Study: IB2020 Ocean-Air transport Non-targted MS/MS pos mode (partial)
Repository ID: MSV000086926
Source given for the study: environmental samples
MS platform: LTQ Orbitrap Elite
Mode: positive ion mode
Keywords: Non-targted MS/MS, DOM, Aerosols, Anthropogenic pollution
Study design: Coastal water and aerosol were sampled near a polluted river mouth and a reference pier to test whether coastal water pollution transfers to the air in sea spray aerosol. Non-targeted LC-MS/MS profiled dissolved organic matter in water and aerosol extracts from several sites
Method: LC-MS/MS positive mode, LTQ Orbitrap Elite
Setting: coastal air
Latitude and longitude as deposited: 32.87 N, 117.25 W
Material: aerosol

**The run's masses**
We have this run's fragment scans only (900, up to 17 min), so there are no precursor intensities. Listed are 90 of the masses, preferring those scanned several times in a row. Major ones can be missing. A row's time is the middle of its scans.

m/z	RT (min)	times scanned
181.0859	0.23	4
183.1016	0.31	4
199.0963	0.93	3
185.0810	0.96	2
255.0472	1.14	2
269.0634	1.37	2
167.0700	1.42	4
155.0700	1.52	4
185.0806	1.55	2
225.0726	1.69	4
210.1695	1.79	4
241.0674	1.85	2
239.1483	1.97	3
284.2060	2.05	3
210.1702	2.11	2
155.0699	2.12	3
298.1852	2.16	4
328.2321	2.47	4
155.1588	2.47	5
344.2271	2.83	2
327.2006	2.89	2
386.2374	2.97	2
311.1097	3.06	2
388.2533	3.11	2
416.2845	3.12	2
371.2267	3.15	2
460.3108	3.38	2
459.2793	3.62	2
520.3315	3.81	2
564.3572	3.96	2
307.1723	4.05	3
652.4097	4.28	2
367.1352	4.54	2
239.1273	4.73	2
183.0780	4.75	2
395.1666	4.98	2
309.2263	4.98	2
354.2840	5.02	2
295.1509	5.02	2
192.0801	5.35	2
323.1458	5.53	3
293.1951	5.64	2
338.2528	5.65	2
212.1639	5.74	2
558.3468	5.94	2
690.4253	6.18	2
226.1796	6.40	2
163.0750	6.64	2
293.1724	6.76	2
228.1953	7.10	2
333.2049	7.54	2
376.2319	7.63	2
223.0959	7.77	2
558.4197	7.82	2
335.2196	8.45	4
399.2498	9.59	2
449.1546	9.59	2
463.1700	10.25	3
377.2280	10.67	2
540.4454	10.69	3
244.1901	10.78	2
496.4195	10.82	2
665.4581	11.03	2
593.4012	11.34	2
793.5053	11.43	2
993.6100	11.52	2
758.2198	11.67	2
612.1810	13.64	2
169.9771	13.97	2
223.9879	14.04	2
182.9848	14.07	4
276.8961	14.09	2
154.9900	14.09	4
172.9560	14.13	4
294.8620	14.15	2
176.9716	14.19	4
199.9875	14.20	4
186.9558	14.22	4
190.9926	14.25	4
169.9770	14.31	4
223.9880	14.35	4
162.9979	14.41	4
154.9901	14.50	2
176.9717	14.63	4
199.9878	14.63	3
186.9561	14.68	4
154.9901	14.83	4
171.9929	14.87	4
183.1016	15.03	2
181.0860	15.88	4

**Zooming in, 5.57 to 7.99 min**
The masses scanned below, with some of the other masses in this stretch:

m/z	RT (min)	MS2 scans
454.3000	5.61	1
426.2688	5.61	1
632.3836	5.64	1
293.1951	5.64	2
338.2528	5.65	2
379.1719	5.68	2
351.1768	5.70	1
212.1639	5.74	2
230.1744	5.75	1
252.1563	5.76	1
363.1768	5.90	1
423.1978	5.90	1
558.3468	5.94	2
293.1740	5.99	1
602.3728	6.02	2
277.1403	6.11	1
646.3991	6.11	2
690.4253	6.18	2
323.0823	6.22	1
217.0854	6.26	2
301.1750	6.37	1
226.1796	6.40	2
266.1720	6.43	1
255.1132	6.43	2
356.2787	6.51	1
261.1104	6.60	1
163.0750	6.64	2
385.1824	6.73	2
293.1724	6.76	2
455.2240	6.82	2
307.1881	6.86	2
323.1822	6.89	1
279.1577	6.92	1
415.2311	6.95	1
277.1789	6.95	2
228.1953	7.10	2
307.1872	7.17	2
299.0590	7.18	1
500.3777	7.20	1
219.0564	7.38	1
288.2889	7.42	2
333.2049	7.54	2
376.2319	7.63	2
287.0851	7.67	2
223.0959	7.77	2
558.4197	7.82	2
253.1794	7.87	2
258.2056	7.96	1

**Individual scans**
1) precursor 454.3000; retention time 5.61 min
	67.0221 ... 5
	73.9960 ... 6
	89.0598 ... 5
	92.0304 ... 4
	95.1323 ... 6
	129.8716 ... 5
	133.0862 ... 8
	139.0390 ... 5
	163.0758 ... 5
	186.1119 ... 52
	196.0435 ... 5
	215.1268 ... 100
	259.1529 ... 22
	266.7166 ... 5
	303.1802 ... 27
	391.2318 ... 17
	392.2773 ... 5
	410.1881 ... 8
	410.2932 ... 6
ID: Ion formula probably C21H44NO9+. This scan alone may not settle the call. (p = 0.75).
Peak assignments: 89.0598 = C4H9O2+; 133.0862 = C6H13O3+; 139.0390 = C7H7O3+; 186.1119 = C9H16NO3+; 196.0435 = C5H10NO7+; 215.1268 = C11H19O4+; 391.2318 = C19H35O8+

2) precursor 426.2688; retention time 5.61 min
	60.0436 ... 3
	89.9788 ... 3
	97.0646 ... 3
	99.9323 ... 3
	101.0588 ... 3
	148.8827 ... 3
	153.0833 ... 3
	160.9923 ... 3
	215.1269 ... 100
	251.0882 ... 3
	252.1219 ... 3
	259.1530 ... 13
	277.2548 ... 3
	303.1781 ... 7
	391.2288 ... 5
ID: C19H40NO9+; most likely C19H36O9 as [M+NH4]+. No structure assigned. This scan alone may not settle the call. (p = 0.78).
Peak assignments: 215.1269 = C11H19O4+
Structure candidates for C19H36O9 [M+NH4]+, most likely first: O=C(O)CCCCCCCC(=O)OCCOCCOCCOCCOCCO (in silico): 0.15; something else: 0.85

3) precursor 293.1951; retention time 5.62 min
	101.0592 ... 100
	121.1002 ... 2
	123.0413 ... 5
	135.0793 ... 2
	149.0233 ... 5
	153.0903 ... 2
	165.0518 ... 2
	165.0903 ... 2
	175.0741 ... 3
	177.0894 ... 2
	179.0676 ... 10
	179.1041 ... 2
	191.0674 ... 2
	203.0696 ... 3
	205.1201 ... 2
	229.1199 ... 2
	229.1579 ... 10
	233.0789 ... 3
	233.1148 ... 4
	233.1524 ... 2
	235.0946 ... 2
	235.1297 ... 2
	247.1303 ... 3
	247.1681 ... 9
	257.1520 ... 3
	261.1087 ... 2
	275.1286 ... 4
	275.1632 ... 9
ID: Ion formula C14H29O6+; adduct and structure open. (p = 0.98).
Peak assignments: 101.0592 = C5H9O2+

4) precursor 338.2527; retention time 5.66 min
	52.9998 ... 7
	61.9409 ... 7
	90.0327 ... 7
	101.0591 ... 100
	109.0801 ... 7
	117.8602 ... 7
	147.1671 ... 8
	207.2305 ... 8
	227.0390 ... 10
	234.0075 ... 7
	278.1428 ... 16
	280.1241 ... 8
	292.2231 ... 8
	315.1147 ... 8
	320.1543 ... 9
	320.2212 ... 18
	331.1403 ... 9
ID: Ion formula probably C16H36NO6+. Another ion of the same compound would help confirm this. (p = 0.54).
Peak assignments: 90.0327 = C6H4N+; 101.0591 = C5H9O2+

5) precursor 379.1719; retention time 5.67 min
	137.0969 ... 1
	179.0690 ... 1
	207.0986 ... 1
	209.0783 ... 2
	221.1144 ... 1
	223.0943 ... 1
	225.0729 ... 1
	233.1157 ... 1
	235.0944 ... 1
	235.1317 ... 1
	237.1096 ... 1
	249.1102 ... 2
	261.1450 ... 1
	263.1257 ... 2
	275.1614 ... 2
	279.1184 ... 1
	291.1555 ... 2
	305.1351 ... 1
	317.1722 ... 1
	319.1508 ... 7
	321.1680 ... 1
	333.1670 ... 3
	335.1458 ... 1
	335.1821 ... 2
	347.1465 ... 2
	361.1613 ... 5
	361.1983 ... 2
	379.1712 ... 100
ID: Ion formula probably C18H28NaO7+. (p = 0.59).
Peak assignments: 179.0690 = C10H11O3+; 207.0986 = C10H16NaO3+; 209.0783 = C9H14NaO4+; 221.1144 = C11H18NaO3+; 225.0729 = C9H14NaO5+; 233.1157 = C14H17O3+; 235.1317 = C14H19O3+; 237.1096 = C11H18NaO4+; 261.1450 = C14H22NaO3+; 275.1614 = C15H24NaO3+; 279.1184 = C13H20NaO5+; 291.1555 = C15H24NaO4+ (loss of C3H4O3); 305.1351 = C15H22NaO5+ (loss of C3H6O2); 319.1508 = C16H24NaO5+ (loss of C2H4O2); 321.1680 = C18H25O5+; 333.1670 = C17H26NaO5+ (loss of CH2O2); 335.1458 = C16H24NaO6+ (loss of C2H4O); 335.1821 = C17H28NaO5+ (loss of CO2); 361.1613 = C18H26NaO6+ (loss of H2O); 379.1712 = C18H28NaO7+ precursor

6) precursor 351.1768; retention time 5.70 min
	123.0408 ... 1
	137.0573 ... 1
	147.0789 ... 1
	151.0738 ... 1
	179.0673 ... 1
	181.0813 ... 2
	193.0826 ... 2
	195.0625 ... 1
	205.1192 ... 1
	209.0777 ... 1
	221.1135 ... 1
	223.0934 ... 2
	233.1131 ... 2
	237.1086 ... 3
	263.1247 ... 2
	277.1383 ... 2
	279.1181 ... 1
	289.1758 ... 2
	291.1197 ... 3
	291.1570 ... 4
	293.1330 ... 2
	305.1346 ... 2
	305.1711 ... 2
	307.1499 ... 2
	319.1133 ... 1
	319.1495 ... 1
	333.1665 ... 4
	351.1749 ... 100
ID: Ion formula probably C17H28NaO6+. (p = 0.83).
Peak assignments: 123.0408 = C5H8NaO2+; 137.0573 = C6H10NaO2+; 147.0789 = C10H11O+; 179.0673 = C8H12NaO3+; 193.0826 = C9H14NaO3+; 195.0625 = C8H12NaO4+; 205.1192 = C11H18NaO2+; 209.0777 = C9H14NaO4+; 221.1135 = C11H18NaO3+; 223.0934 = C10H16NaO4+; 233.1131 = C12H18NaO3+; 237.1086 = C11H18NaO4+; 263.1247 = C13H20NaO4+ (loss of C4H8O2); 289.1758 = C16H26NaO3+ (loss of CH2O3); 291.1197 = C14H20NaO5+ (loss of C3H8O); 291.1570 = C17H23O4+; 305.1346 = C15H22NaO5+ (loss of C2H6O); 305.1711 = C16H26NaO4+ (loss of CH2O2); 307.1499 = C15H24NaO5+ (loss of C2H4O); 319.1495 = C16H24NaO5+ (loss of CH4O); 333.1665 = C17H26NaO5+ (loss of H2O); 351.1749 = C17H28NaO6+ precursor

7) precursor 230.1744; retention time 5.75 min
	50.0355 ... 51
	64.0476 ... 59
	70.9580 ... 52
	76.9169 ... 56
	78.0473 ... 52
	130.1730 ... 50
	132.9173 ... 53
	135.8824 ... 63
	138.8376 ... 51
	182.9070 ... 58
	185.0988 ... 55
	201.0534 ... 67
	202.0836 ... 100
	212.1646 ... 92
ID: Ion formula probably C12H24NO3+.

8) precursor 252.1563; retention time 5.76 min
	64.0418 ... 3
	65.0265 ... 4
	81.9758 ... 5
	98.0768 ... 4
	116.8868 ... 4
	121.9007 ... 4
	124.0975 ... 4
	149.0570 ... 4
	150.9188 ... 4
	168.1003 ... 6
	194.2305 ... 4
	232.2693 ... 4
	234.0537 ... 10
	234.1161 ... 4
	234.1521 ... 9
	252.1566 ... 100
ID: Ion formula C12H23NNaO3+; adduct and structure open. Another ion of the same compound would help confirm this.

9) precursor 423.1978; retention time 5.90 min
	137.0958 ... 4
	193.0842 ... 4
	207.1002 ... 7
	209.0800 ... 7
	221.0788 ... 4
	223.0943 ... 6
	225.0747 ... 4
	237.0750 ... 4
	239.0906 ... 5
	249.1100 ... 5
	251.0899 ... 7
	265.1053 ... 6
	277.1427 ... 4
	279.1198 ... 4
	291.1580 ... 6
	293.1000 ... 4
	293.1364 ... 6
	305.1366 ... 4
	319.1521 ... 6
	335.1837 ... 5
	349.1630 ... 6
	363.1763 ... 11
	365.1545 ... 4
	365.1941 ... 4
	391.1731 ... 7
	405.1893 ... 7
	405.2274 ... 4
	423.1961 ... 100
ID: Ion formula probably C20H32NaO8+. (p = 0.57).
Peak assignments: 137.0958 = C9H13O+; 207.1002 = C12H15O3+; 209.0800 = C11H13O4+; 225.0747 = C11H13O5+; 237.0750 = C12H13O5+; 239.0906 = C12H15O5+; 251.0899 = C13H15O5+; 265.1053 = C14H17O5+; 277.1427 = C16H21O4+; 279.1198 = C13H20NaO5+; 291.1580 = C17H23O4+; 293.1364 = C16H21O5+; 305.1366 = C17H21O5+; 319.1521 = C18H23O5+; 335.1837 = C19H27O5+; 349.1630 = C19H25O6+; 363.1763 = C18H28NaO6+ (loss of C2H4O2); 365.1941 = C20H29O6+; 423.1961 = C20H32NaO8+ precursor

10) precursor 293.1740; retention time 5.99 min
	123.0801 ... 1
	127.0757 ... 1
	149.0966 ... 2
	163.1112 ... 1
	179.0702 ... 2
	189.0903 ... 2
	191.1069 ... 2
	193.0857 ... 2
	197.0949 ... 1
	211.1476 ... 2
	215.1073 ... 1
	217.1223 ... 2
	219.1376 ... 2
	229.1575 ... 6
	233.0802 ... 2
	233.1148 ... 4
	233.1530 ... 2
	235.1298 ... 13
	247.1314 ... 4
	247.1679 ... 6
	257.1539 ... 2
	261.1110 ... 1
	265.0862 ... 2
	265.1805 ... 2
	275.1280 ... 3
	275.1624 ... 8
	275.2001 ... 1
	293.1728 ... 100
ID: Ion formula C17H25O4+; adduct and structure open. (p = 0.96).
Peak assignments: 123.0801 = C8H11O+; 127.0757 = C7H11O2+; 163.1112 = C11H15O+; 179.0702 = C10H11O3+; 189.0903 = C12H13O2+; 193.0857 = C11H13O3+; 197.0949 = C14H13O+; 211.1476 = C16H19+; 217.1223 = C14H17O2+ (loss of C3H8O2); 219.1376 = C14H19O2+ (loss of C3H6O2); 229.1575 = C16H21O+ (loss of CH2O2 + H2O); 233.1530 = C15H21O2+ (loss of C2H4O2); 247.1314 = C15H19O3+ (loss of C2H6O); 247.1679 = C16H23O2+ (loss of CH2O2); 275.1624 = C17H23O3+ (loss of H2O); 293.1728 = C17H25O4+ precursor

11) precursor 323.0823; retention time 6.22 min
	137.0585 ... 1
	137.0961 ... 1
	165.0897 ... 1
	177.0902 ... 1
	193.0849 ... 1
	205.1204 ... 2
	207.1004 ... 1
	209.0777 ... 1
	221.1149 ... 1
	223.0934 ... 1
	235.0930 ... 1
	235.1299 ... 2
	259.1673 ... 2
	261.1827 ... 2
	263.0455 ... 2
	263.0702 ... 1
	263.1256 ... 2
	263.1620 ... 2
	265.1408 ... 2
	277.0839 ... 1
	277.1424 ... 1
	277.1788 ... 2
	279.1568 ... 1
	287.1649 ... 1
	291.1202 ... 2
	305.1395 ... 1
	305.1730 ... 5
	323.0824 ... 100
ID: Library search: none. Formula: undetermined.

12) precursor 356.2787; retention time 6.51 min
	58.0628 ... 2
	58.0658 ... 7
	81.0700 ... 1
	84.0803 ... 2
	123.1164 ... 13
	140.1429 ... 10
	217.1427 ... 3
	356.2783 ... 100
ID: C20H38NO4+; most likely C20H37NO4 as [M+H]+. No structure assigned. (p = 0.98). Likely class: Fatty Acyls.
Peak assignments: 58.0658 = C3H8N+; 81.0700 = C6H9+; 84.0803 = C5H10N+; 123.1164 = C9H15+; 140.1429 = C9H18N+; 217.1427 = C11H21O4+; 356.2783 = C20H38NO4+ precursor
Structure candidates for C20H37NO4 [M+H]+, most likely first: COC(=O)CCCCCCCCC(=O)OC1CC(C)(C)NC(C)(C)C1 (in silico): 0.13; CC1(C)CC(OC(=O)CCCCCCCCCC(=O)O)CC(C)(C)N1 (in silico): 0.06; CCC(C)(CC(C)(C)C(=O)OC)C(=O)OC1CC(C)(C)NC(C)(C)C1: 0.04; something else: 0.77

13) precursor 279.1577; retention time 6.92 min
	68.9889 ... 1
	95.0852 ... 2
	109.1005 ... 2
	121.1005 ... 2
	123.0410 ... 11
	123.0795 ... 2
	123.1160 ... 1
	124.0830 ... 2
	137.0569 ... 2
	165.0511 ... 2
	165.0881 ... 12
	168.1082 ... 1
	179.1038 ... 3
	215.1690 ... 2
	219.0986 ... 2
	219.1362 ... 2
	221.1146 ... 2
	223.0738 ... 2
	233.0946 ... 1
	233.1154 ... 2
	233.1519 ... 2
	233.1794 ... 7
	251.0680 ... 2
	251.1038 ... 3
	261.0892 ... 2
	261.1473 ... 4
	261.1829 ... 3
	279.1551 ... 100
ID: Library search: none. Formula: undetermined. Mass differences fit H2O to 261.1473, CH2O2 to 233.1519, C2H6O to 233.1154, C2H4O2 to 219.1362. Small ions: 123.1160 C9H15+, 123.0795 C8H11O+, 121.1005 C9H13+, 109.1005 C8H13+, 95.0852 C7H11+.

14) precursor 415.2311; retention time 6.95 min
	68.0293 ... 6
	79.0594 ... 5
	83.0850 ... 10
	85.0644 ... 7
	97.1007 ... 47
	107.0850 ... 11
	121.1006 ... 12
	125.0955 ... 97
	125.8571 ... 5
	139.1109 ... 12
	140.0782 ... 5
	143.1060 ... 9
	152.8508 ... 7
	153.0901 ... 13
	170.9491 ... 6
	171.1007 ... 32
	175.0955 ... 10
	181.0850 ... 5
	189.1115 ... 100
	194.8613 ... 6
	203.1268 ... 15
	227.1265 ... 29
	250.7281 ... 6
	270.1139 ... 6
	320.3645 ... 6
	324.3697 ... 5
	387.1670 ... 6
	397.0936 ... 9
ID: Ion formula C21H35O8+; adduct and structure open. (p = 0.96).
Peak assignments: 83.0850 = C6H11+; 85.0644 = C5H9O+; 97.1007 = C7H13+; 107.0850 = C8H11+; 121.1006 = C9H13+; 125.0955 = C8H13O+; 139.1109 = C9H15O+; 143.1060 = C8H15O2+; 153.0901 = C9H13O2+; 171.1007 = C9H15O3+; 175.0955 = C8H15O4+; 181.0850 = C10H13O3+; 189.1115 = C9H17O4+; 203.1268 = C10H19O4+; 227.1265 = C12H19O4+

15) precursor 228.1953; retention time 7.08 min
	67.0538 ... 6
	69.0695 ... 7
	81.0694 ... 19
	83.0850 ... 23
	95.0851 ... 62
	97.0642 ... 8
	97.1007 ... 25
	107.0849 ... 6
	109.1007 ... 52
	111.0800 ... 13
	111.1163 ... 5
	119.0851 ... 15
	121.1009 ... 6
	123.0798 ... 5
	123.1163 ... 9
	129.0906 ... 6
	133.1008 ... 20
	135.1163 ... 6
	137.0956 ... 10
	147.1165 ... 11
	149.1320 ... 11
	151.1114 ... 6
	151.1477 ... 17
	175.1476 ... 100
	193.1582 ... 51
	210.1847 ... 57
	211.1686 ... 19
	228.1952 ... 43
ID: Ion formula C13H26NO2+; adduct and structure open. (p = 1.00). Likely class: Fatty Acyls.
Peak assignments: 67.0538 = C5H7+; 69.0695 = C5H9+; 81.0694 = C6H9+; 83.0850 = C6H11+; 95.0851 = C7H11+; 97.0642 = C6H9O+; 97.1007 = C7H13+; 107.0849 = C8H11+; 109.1007 = C8H13+; 111.0800 = C7H11O+; 111.1163 = C8H15+; 119.0851 = C9H11+; 121.1009 = C9H13+; 123.0798 = C8H11O+; 123.1163 = C9H15+; 129.0906 = C7H13O2+ (loss of C6H13N); 133.1008 = C10H13+; 135.1163 = C10H15+; 147.1165 = C11H15+; 149.1320 = C11H17+; 151.1114 = C10H15O+; 151.1477 = C11H19+ (loss of C2H7NO2); 175.1476 = C13H19+ (loss of 2 H2O + NH3); 193.1582 = C13H21O+ (loss of H2O + NH3); 210.1847 = C13H24NO+ (loss of H2O); 211.1686 = C13H23O2+ (loss of NH3); 228.1952 = C13H26NO2+ precursor

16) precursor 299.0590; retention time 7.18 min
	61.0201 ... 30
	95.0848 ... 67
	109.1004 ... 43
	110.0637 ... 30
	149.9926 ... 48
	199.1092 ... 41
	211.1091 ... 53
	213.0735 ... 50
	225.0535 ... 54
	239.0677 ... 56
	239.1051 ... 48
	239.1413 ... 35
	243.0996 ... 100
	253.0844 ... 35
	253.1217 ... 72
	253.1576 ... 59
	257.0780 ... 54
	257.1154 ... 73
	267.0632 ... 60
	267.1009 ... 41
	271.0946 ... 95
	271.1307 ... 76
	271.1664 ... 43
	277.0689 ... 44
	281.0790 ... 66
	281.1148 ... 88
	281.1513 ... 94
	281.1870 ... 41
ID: Ion formula C19H13ClNa+; adduct and structure open. Another ion of the same compound would help confirm this.

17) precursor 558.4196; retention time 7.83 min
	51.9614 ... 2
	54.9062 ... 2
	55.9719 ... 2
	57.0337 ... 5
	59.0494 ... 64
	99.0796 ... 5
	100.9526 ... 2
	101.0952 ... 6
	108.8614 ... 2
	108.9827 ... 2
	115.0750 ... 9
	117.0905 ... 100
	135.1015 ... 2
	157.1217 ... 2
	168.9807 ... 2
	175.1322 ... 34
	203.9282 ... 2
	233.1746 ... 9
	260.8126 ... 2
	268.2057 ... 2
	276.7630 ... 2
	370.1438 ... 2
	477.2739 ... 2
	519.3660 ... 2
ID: Best structure, with high confidence: PPG (9), CC(O)COC(C)COC(C)COC(C)COC(C)COC(C)COC(C)COC(C)COC(C)CO (C27H56O10, [M+NH4]+). (p = 0.94). Likely class: Organooxygen compounds.
Peak assignments: 57.0337 = C3H5O+; 59.0494 = C3H7O+; 99.0796 = C6H11O+; 101.0952 = C6H13O+; 115.0750 = C6H11O2+; 117.0905 = C6H13O2+; 175.1322 = C9H19O3+; 233.1746 = C12H25O4+
Structure candidates for C27H56O10 [M+NH4]+, most likely first: PPG (9), CC(O)COC(C)COC(C)COC(C)COC(C)COC(C)COC(C)COC(C)COC(C)CO: 0.94; something else: 0.06

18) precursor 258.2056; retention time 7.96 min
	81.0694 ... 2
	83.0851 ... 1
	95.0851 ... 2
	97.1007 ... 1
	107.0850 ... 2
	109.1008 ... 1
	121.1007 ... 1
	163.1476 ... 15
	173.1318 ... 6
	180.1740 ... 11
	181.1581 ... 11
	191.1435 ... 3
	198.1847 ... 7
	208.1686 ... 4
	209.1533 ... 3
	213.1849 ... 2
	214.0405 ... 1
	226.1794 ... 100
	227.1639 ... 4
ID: C14H28NO3+; most likely C14H27NO3 as [M+H]+. No structure assigned. (p = 0.97). Likely class: Fatty Acyls.
Peak assignments: 163.1476 = C12H19+; 173.1318 = C13H17+; 180.1740 = C12H22N+ (loss of C2H6O3); 181.1581 = C12H21O+ (loss of C2H7NO2); 198.1847 = C12H24NO+ (loss of C2H4O2); 226.1794 = C13H24NO2+ (loss of CH4O)
Structure candidates for C14H27NO3 [M+H]+, most likely first: COC(=O)CCCCCCCCCCCC(N)=O (in silico): 0.09; 14-amino-14-oxotetradecanoic acid, NC(=O)CCCCCCCCCCCCC(=O)O (in silico): 0.03; something else: 0.88

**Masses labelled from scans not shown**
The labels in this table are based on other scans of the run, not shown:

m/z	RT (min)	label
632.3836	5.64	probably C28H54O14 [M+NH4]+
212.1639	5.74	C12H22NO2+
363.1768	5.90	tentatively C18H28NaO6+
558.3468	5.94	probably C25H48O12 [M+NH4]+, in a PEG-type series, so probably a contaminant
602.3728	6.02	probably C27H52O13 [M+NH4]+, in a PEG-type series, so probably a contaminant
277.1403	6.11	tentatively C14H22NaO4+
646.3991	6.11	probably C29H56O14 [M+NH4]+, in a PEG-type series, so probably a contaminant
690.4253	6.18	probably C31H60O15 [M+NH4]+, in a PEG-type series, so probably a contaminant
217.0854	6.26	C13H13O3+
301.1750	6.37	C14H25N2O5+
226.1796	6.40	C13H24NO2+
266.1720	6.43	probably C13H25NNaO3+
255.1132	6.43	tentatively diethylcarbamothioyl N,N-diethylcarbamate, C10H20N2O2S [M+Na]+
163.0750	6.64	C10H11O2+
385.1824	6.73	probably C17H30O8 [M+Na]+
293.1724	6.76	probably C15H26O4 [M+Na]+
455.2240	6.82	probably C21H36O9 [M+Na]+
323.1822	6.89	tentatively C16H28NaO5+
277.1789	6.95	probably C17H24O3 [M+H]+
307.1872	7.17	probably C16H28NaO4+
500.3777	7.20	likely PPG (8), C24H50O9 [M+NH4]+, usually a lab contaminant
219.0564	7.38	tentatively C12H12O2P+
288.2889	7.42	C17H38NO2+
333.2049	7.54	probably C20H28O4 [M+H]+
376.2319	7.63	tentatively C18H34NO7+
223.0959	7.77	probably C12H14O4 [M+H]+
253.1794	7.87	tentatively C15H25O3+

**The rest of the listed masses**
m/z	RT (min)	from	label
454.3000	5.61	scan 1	tentatively C21H44NO9+
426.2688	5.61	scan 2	probably C19H36O9 [M+NH4]+, in a PEG-type series, so probably a contaminant
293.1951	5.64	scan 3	C14H29O6+
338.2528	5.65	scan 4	tentatively C16H36NO6+
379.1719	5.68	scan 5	tentatively C18H28NaO7+
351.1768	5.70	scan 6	tentatively C17H28NaO6+
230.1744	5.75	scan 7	tentatively C12H24NO3+
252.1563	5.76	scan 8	probably C12H23NNaO3+
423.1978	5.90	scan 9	tentatively C20H32NaO8+
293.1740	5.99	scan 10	C17H25O4+
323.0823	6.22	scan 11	unassigned
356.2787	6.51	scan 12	probably C20H37NO4 [M+H]+
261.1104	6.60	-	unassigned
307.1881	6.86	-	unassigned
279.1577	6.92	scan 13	unassigned
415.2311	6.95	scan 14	C21H35O8+
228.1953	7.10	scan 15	C13H26NO2+
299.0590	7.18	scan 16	probably C19H13ClNa+
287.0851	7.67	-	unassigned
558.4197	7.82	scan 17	PPG (9), C27H56O10 [M+NH4]+, usually a lab contaminant
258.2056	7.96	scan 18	probably C14H27NO3 [M+H]+